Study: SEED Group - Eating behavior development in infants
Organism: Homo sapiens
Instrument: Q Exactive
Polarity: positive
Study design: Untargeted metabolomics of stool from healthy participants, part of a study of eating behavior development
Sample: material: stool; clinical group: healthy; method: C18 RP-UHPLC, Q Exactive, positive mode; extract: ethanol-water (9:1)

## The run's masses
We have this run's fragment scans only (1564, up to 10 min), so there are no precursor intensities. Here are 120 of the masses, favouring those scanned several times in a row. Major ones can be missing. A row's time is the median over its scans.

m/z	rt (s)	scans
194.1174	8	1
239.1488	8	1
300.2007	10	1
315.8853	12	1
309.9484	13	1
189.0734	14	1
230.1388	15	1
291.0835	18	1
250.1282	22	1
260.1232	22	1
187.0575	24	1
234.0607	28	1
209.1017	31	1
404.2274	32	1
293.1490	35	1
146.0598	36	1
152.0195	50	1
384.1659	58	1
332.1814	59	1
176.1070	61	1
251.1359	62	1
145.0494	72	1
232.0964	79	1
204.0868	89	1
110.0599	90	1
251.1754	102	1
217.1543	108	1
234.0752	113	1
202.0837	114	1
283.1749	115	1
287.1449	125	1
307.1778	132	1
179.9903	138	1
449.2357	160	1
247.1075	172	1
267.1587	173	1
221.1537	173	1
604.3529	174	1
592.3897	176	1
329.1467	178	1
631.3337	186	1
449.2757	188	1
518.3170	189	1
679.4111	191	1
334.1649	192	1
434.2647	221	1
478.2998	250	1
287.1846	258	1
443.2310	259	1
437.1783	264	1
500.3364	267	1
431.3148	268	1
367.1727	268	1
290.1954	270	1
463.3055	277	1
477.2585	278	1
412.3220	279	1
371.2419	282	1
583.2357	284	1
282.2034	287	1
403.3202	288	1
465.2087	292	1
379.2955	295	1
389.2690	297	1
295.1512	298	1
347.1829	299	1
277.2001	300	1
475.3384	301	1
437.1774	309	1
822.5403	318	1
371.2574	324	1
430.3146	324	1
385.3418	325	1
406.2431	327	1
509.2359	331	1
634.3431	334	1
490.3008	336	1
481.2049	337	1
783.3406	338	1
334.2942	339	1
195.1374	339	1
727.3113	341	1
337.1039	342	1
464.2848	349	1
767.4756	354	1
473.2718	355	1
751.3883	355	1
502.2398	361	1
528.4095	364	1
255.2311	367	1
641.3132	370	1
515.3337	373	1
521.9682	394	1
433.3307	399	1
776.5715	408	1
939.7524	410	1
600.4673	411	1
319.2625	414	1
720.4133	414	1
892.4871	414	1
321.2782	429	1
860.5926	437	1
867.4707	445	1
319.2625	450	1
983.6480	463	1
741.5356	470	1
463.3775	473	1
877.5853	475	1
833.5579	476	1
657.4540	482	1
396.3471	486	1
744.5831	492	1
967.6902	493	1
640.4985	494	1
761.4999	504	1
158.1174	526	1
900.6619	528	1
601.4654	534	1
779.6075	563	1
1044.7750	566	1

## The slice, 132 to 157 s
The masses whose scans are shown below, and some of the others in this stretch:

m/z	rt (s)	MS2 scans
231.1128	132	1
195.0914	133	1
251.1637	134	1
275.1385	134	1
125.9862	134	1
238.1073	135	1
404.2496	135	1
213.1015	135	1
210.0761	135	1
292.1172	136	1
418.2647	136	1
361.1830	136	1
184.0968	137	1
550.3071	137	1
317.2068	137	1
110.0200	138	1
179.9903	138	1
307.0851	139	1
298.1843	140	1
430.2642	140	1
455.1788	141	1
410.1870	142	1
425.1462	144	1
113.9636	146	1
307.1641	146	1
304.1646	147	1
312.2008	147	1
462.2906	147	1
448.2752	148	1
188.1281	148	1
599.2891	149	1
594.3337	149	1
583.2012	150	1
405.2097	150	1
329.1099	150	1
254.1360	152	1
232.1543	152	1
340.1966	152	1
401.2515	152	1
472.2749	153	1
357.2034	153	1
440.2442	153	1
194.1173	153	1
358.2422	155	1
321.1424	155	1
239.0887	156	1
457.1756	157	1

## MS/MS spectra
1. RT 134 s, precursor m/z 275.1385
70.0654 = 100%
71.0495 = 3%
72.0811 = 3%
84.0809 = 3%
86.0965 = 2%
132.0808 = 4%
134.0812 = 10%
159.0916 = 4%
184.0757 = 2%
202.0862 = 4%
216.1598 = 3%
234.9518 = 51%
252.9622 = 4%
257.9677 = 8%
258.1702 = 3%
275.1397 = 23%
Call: Ion formula probably C15H19N2O3+. Confidence 0.51.
Peak formulas, by exact mass:
70.0654: C4H8N+
134.0812: C5H12NO3+ loss of C10H7N
159.0916: C10H11N2+ loss of C5H8O3
202.0862: C12H12NO2+ loss of C3H7NO
275.1397: C15H19N2O3+ precursor
Structure candidates for C15H18N2O3 [M+H]+, most likely first:
O=C(O)C1Cc2ccccc2CN1C(=O)C1CCCN1: 32%
other: 68%

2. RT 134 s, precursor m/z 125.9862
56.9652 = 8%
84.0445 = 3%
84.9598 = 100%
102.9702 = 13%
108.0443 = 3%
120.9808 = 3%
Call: Likely calcium adduct ion: CaC3H4NO2+. Confidence 0.65.

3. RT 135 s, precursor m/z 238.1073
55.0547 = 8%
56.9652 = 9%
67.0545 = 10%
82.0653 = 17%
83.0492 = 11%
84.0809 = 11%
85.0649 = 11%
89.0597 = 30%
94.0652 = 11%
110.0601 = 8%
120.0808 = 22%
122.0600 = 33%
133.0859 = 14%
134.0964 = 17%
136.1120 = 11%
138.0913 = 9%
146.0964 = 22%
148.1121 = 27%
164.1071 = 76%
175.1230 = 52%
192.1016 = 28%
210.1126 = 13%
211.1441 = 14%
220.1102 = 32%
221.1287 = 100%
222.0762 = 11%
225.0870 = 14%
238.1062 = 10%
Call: Ion formula probably C12H16NO4+. Confidence 0.60.
Peak formulas, by exact mass:
55.0547: C4H7+ loss of C8H9NO4
67.0545: C5H7+ loss of C7H9NO4
82.0653: C5H8N+ loss of C7H8O4
83.0492: C5H7O+ loss of C7H9NO3
84.0809: C5H10N+ loss of C7H6O4
85.0649: C5H9O+ loss of C7H7NO3
89.0597: C4H9O2+ loss of C8H7NO2
94.0652: C6H8N+ loss of C6H8O4
110.0601: C6H8NO+ loss of C6H8O3
120.0808: C8H10N+ loss of C4H6O4
122.0600: C7H8NO+ loss of C5H8O3
134.0964: C9H12N+ loss of C3H4O4
136.1120: C9H14N+ loss of C3H2O4
138.0913: C8H12NO+ loss of C4H4O3
146.0964: C10H12N+ loss of C2H4O4
148.1121: C10H14N+ loss of C2H2O4
164.1071: C10H14NO+ loss of C2H2O3
192.1016: C11H14NO2+ loss of CH2O2
210.1126: C11H16NO3+ loss of CO
222.0762: C11H12NO4+ loss of CH4
238.1062: C12H16NO4+ precursor
Structure candidates for C12H15NO4 [M+H]+, most likely first:
CC1OC(=O)Cn2c(C=O)ccc2C(O)C1C: 5%
CC1OC(=O)C(n2c(C=O)ccc2CO)C1C: 5%
CCC(C)C1(O)C(=O)OCc2ccc(C=O)n21 (in silico): 4%
other: 86%

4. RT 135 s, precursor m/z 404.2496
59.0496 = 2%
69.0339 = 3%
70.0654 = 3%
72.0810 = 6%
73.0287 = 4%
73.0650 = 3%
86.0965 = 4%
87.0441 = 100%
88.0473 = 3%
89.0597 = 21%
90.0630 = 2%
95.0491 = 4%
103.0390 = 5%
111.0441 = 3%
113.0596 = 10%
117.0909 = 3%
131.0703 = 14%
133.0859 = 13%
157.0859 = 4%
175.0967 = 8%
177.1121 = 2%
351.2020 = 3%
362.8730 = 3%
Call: Ion formula probably C16H38NO10+. This ion alone may not settle the call. Confidence 0.80.
Peak formulas, by exact mass:
72.0810: C4H10N+
87.0441: C4H7O2+
89.0597: C4H9O2+
103.0390: C4H7O3+
113.0596: C6H9O2+
131.0703: C6H11O3+
175.0967: C8H15O4+

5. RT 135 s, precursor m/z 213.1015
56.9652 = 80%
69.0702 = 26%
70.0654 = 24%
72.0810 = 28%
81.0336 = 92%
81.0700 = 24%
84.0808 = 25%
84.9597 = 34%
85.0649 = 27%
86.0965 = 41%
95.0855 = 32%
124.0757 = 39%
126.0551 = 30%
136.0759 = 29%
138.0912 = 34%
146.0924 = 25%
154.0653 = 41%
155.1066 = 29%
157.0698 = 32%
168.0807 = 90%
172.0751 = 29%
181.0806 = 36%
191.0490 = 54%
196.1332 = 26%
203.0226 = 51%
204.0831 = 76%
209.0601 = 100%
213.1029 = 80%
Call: Ion formula probably C13H13N2O+. This ion alone may not settle the call.

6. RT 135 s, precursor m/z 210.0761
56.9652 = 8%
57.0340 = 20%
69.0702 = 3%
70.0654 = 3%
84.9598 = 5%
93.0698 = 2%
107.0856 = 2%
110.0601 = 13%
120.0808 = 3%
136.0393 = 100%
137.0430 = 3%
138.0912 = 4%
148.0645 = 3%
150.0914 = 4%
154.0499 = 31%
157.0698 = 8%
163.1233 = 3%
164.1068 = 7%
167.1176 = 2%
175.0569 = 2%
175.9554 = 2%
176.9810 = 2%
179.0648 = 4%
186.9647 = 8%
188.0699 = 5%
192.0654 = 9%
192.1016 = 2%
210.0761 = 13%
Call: Level 4: C10H11NO4 | [M+H]+.
Peak formulas, by exact mass:
57.0340: C3H5O+ loss of C7H7NO3
110.0601: C6H8NO+ loss of C4H4O3
136.0393: C7H6NO2+ loss of C3H6O2
154.0499: C7H8NO3+ loss of C3H4O
192.0654: C10H10NO3+ loss of H2O
210.0761: C10H12NO4+ precursor

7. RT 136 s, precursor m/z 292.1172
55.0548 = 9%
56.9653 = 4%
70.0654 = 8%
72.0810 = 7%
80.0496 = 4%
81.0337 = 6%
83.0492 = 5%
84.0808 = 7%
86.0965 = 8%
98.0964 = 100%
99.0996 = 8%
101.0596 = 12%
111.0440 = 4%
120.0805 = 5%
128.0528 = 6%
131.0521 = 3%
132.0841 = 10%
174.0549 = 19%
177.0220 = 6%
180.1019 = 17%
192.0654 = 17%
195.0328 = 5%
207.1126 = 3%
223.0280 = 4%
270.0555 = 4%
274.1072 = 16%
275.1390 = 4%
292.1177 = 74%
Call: Ion formula probably C15H18NO5+. Confidence 0.65.
Peak formulas, by exact mass:
55.0548: C4H7+
70.0654: C4H8N+
72.0810: C4H10N+
80.0496: C5H6N+
81.0337: C5H5O+
83.0492: C5H7O+
84.0808: C5H10N+
86.0965: C5H12N+
98.0964: C6H12N+ loss of C9H6O5
101.0596: C5H9O2+ loss of C10H9NO3
111.0440: C6H7O2+ loss of C9H11NO3
120.0805: C8H10N+ loss of C7H8O5
174.0549: C10H8NO2+ loss of C5H10O3
180.1019: C10H14NO2+ loss of C5H4O3
192.0654: C10H10NO3+ loss of C5H8O2
274.1072: C15H16NO4+ loss of H2O
292.1177: C15H18NO5+ precursor

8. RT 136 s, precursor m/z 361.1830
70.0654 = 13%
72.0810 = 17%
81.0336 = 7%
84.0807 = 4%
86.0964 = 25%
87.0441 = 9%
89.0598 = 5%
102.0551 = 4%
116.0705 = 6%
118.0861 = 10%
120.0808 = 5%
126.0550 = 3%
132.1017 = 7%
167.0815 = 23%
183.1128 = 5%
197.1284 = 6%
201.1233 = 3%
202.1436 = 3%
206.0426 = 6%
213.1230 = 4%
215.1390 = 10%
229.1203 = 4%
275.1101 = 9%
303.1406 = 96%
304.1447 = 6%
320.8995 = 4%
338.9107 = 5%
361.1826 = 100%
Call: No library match. No formula scored well. Small ions: 120.0808 C8H10N+, 118.0861 C5H12NO2+, 116.0705 C5H10NO2+, 87.0441 C4H7O2+, 86.0964 C5H12N+, 81.0336 C5H5O+, 72.0810 C4H10N+, 70.0654 C4H8N+.

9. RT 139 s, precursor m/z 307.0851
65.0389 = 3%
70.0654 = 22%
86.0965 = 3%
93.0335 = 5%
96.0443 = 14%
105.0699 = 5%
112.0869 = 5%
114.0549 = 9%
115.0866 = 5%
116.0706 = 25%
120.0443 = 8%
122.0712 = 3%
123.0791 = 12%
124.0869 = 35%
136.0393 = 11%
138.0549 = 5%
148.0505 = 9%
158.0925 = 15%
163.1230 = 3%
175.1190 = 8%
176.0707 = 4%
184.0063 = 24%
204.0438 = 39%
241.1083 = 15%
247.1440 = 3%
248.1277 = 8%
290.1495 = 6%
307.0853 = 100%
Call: C13H15N4O3S+; most likely C13H14N4O3S as [M+H]+. No structure assigned. Confidence 0.99. Class: Benzene and substituted derivatives.
Peak formulas, by exact mass:
65.0389: C5H5+
70.0654: C4H8N+
93.0335: C6H5O+
96.0443: C5H6NO+
105.0699: C8H9+
112.0869: C5H10N3+ loss of C8H5NO3S
114.0549: C5H8NO2+ loss of C8H7N3OS
115.0866: C5H11N2O+ loss of C8H4N2O2S
116.0706: C5H10NO2+ loss of C8H5N3OS
120.0443: C7H6NO+ loss of C6H9N3O2S
122.0712: C6H8N3+ loss of C7H7NO3S
123.0791: C6H9N3+•
124.0869: C6H10N3+ loss of C7H5NO3S
136.0393: C7H6NO2+ loss of C6H9N3OS
138.0549: C7H8NO2+ loss of C6H7N3OS
148.0505: C7H6N3O+ loss of C6H9NO2S
163.1230: C10H15N2+ loss of C3N2O3S
176.0707: C10H10NO2+ loss of C3H5N3OS
184.0063: C7H6NO3S+ loss of C6H9N3
204.0438: C6H10N3O3S+ loss of C7H5N
241.1083: C13H13N4O+ loss of H2O2S
307.0853: C13H15N4O3S+ precursor
Structure candidates for C13H14N4O3S [M+H]+, most likely first:
Cc1cc(C)nc(NS(=O)(=O)c2ccc(NC=O)cc2)n1: 44%
formylsulfamethin, Cc1cc(NS(=O)(=O)c2ccc(NC=O)cc2)nc(C)n1: 20%
C=Nc1ccc(S(=O)(=O)Nc2nc(C)cc(C)n2)cc1O (in silico): 4%
other: 32%

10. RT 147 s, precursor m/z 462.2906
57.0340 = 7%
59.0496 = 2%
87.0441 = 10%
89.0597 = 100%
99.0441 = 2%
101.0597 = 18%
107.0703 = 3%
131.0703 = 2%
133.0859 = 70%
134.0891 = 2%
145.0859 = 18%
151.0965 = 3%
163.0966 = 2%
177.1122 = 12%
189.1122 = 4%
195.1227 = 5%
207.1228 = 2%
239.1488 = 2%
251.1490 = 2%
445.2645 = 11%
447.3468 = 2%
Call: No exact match. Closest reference: undecaethylene glycol, OCCOCCOCCOCCOCCOCCOCCOCCOCCOCCOCCO ([M+NH4]+ 520.3328), shifted by -58.0419 (-C3H6O). Formula C19H40O11, [M+NH4]+. The formula is firmer than the structure.
Peak formulas, by exact mass:
87.0441: C4H7O2+
89.0597: C4H9O2+
131.0703: C6H11O3+
163.0966: C7H15O4+
177.1122: C8H17O4+
445.2645: C19H41O11+ loss of NH3

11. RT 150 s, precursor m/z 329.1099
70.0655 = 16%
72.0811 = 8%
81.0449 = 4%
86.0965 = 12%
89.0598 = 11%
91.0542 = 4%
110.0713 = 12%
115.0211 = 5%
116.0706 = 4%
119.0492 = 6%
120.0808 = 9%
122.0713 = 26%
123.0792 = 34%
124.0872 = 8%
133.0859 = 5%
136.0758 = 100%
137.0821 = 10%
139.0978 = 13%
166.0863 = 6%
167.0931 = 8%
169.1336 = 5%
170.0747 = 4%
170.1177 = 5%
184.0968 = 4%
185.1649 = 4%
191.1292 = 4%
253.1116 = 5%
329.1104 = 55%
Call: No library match. Formula candidates: C12H17N4O7+ 0.08. Small ions: 170.1177 C9H16NO2+, 169.1336 C9H17N2O+, 136.0758 C8H10NO+, 120.0808 C8H10N+, 89.0598 C4H9O2+, 86.0965 C5H12N+, 72.0811 C4H10N+, 70.0655 C4H8N+.

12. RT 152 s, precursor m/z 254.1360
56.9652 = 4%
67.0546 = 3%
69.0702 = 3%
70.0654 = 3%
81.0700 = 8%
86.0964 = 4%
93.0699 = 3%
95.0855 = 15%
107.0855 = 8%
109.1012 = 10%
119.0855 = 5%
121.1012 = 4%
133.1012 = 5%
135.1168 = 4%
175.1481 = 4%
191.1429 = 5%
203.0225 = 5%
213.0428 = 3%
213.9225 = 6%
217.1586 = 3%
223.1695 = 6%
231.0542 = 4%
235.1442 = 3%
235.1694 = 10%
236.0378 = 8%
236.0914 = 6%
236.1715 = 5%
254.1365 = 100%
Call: C11H21NNaO4+; most likely C11H21NO4 as [M+Na]+. No structure assigned. This ion alone may not settle the call. Confidence 0.93.
Peak formulas, by exact mass:
67.0546: C5H7+ loss of C6H14NNaO4
69.0702: C5H9+ loss of C6H12NNaO4
70.0654: C4H8N+ loss of C7H13NaO4
81.0700: C6H9+ loss of C5H12NNaO4
86.0964: C5H12N+ loss of C6H9NaO4
93.0699: C7H9+
95.0855: C7H11+ loss of C4H10NNaO4
107.0855: C8H11+
109.1012: C8H13+ loss of C3H8NNaO4
119.0855: C9H11+
121.1012: C9H13+
135.1168: C10H15+
254.1365: C11H21NNaO4+ precursor

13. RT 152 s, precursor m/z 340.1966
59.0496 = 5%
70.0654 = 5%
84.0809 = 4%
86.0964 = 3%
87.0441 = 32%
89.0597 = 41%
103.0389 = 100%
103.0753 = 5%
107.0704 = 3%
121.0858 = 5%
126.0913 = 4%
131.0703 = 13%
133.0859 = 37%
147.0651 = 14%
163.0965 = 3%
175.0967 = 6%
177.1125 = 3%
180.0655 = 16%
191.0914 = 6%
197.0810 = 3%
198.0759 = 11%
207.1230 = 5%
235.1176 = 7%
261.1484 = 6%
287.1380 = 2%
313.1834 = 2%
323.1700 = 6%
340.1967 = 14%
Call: Tentatively 1,4,7,10,13,16,19-heptaoxacyclohenicosan-2-one, O=C1COCCOCCOCCOCCOCCOCCO1 (C14H26O8, [M+NH4]+). Confidence 0.62.
Peak formulas, by exact mass:
59.0496: C3H7O+
87.0441: C4H7O2+
89.0597: C4H9O2+
103.0389: C4H7O3+
103.0753: C5H11O2+
121.0858: C5H13O3+
131.0703: C6H11O3+
147.0651: C6H11O4+ loss of C8H19NO4
175.0967: C8H15O4+ loss of C6H15NO4
180.0655: C9H10NO3+
191.0914: C8H15O5+ loss of C6H15NO3
207.1230: C9H19O5+ loss of C5H11NO3
235.1176: C10H19O6+ loss of C4H11NO2
323.1700: C14H27O8+ loss of NH3
340.1967: C14H30NO8+ precursor
Structure candidates for C14H26O8 [M+NH4]+, most likely first:
1,4,7,10,13,16,19-heptaoxacyclohenicosan-2-one, O=C1COCCOCCOCCOCCOCCOCCO1: 62%
other: 38%

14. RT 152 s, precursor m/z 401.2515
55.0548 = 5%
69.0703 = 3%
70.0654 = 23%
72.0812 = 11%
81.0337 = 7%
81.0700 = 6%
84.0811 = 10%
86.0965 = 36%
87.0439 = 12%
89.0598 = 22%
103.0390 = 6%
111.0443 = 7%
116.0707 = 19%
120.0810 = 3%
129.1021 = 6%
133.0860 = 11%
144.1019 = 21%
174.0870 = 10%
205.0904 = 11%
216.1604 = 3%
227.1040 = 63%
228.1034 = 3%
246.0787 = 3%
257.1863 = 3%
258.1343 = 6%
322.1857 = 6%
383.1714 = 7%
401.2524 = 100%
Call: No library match. No formula scored well. Small ions: 174.0870 C6H12N3O3+, 144.1019 C7H14NO2+, 120.0810 C8H10N+, 116.0707 C5H10NO2+, 111.0443 C6H7O2+, 103.0390 C4H7O3+, 89.0598 C4H9O2+, 87.0439 C4H7O2+, 86.0965 C5H12N+, 84.0811 C5H10N+, 81.0700 C6H9+, 81.0337 C5H5O+, 72.0812 C4H10N+, 70.0654 C4H8N+, 55.0548 C4H7+.

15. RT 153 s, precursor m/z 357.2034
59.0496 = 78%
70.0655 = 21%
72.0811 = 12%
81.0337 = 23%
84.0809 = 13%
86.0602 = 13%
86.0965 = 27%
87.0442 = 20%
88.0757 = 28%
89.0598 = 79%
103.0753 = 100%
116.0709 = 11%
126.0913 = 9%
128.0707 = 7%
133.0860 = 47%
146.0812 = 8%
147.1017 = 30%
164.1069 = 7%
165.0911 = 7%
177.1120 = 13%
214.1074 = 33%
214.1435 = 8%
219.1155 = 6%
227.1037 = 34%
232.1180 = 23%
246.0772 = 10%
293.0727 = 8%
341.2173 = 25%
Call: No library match. No formula scored well. Small ions: 147.1017 C7H15O3+, 146.0812 C6H12NO3+, 128.0707 C6H10NO2+, 126.0913 C7H12NO+, 116.0709 C5H10NO2+, 103.0753 C5H11O2+, 89.0598 C4H9O2+, 88.0757 C4H10NO+, 87.0442 C4H7O2+, 86.0965 C5H12N+, 86.0602 C4H8NO+, 84.0809 C5H10N+, 81.0337 C5H5O+, 72.0811 C4H10N+, 70.0655 C4H8N+, 59.0496 C3H7O+.

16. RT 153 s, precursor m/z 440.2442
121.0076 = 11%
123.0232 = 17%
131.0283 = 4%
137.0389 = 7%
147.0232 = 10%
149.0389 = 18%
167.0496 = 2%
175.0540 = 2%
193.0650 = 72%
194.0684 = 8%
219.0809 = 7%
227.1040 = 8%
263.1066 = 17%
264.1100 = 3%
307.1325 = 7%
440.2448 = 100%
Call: Ion formula probably C17H39NNaO10+. This ion alone may not settle the call.

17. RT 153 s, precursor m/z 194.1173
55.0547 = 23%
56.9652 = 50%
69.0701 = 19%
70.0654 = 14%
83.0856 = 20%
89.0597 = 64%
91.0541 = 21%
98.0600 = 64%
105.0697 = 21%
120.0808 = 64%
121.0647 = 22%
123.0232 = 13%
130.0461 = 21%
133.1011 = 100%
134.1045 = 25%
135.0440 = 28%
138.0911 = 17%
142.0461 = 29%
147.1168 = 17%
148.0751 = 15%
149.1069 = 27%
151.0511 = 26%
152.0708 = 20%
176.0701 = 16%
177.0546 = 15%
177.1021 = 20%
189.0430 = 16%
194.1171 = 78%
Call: C11H16NO2+; most likely C11H15NO2 as [M+H]+. No structure assigned. Confidence 0.79.
Peak formulas, by exact mass:
55.0547: C4H7+ loss of C7H9NO2
69.0701: C5H9+ loss of C6H7NO2
70.0654: C4H8N+ loss of C7H8O2
83.0856: C6H11+ loss of C5H5NO2
91.0541: C7H7+ loss of C4H9NO2
98.0600: C5H8NO+ loss of C6H8O
105.0697: C8H9+ loss of C3H7NO2
120.0808: C8H10N+ loss of C3H6O2
121.0647: C8H9O+ loss of C3H7NO
135.0440: C8H7O2+ loss of C3H9N
138.0911: C8H12NO+ loss of C3H4O
148.0751: C9H10NO+ loss of C2H6O
152.0708: C8H10NO2+ loss of C3H6
194.1171: C11H16NO2+ precursor
Structure candidates for C11H15NO2 [M+H]+, most likely first:
N-[2-(4-hydroxyphenyl)ethyl]propanamide, CCC(=O)NCCc1ccc(O)cc1: 21%
other: 79%

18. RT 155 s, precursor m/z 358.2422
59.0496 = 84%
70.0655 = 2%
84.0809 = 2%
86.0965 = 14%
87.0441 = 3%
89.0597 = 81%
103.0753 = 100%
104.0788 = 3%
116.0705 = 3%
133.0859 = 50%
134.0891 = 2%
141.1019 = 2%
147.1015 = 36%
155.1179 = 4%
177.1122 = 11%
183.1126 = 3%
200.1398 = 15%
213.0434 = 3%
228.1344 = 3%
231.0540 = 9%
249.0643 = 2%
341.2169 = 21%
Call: [M+NH4]+ of C15H32O8, probably COCCOCCOCCOCCOCCOCCOCCO. Confidence 0.78. Class: Organooxygen compounds.
Peak formulas, by exact mass:
59.0496: C3H7O+
89.0597: C4H9O2+
103.0753: C5H11O2+ from *CCOCCOC
147.1015: C7H15O3+ from *CCOCCOCCOC
177.1122: C8H17O4+
341.2169: C15H33O8+ loss of NH3
Structure candidates for C15H32O8 [M+NH4]+, most likely first:
COCCOCCOCCOCCOCCOCCOCCO: 78%
other: 22%

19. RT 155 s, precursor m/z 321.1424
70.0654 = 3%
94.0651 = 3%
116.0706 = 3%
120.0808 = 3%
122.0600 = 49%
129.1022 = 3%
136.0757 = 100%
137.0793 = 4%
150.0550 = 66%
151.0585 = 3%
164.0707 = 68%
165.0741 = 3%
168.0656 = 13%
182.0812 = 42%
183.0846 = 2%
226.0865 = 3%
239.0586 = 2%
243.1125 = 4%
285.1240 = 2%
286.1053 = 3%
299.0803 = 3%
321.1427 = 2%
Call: Ion formula probably C16H21N2O5+. This spectrum alone may not be enough to confirm it. Confidence 0.51.
Peak formulas, by exact mass:
122.0600: C7H8NO+ loss of C9H13NO4
136.0757: C8H10NO+ loss of C8H11NO4
150.0550: C8H8NO2+ loss of C8H13NO3
164.0707: C9H10NO2+ loss of C7H11NO3
168.0656: C8H10NO3+ loss of C8H11NO2
182.0812: C9H12NO3+ loss of C7H9NO2
243.1125: C14H15N2O2+ loss of C2H6O3
321.1427: C16H21N2O5+ precursor

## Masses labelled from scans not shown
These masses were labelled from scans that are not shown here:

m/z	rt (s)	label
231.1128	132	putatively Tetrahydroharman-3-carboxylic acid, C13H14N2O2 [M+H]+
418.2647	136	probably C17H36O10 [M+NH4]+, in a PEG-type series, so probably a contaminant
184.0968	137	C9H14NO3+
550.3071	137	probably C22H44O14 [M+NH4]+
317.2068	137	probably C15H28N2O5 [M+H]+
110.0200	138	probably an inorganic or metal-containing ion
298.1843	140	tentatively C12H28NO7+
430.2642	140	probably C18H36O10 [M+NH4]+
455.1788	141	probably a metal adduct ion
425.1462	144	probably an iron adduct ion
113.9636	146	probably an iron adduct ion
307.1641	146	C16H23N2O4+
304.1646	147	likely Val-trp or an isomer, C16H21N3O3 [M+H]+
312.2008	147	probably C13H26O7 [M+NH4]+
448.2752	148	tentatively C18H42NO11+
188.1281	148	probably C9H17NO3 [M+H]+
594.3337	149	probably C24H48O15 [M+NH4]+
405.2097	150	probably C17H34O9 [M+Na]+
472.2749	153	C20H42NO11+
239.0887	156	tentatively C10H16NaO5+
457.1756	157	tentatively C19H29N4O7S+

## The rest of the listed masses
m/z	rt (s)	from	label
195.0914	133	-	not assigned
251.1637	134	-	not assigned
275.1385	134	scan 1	tentatively C15H19N2O3+
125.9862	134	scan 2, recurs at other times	probably a calcium adduct ion (perhaps background, or a peak's tail)
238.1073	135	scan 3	tentatively C12H16NO4+
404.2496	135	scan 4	tentatively C16H38NO10+
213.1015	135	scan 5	tentatively C13H13N2O+
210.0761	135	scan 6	probably C10H11NO4 [M+H]+
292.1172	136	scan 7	tentatively C15H18NO5+
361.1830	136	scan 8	not assigned
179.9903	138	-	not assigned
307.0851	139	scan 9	probably C13H14N4O3S [M+H]+
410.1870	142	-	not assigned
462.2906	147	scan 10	probably C19H40O11 [M+NH4]+, in a PEG-type series, so probably a contaminant
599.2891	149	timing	probably [M+Na]+ of the molecule that gives 594.3337 (C24H48O15)
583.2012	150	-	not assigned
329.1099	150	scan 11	not assigned
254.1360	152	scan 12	probably C11H21NO4 [M+Na]+
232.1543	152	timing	probably [M+H]+ of the molecule that gives 254.1360 (C11H21NO4)
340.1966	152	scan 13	tentatively 1,4,7,10,13,16,19-heptaoxacyclohenicosan-2-one, C14H26O8 [M+NH4]+, usually a lab contaminant
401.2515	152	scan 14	not assigned
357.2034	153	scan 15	not assigned
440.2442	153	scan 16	tentatively C17H39NNaO10+
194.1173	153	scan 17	probably C11H15NO2 [M+H]+
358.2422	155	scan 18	likely COCCOCCOCCOCCOCCOCCOCCO, C15H32O8 [M+NH4]+, usually a lab contaminant
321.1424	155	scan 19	tentatively C16H21N2O5+

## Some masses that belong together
- At 149 s, 2 masses probably come from one molecule, C24H48O15: 594.3337 [M+NH4]+ and 599.2891 [M+Na]+.
- At 152 s, 2 masses probably come from one molecule, C11H21NO4: 254.1360 [M+Na]+ and 232.1543 [M+H]+.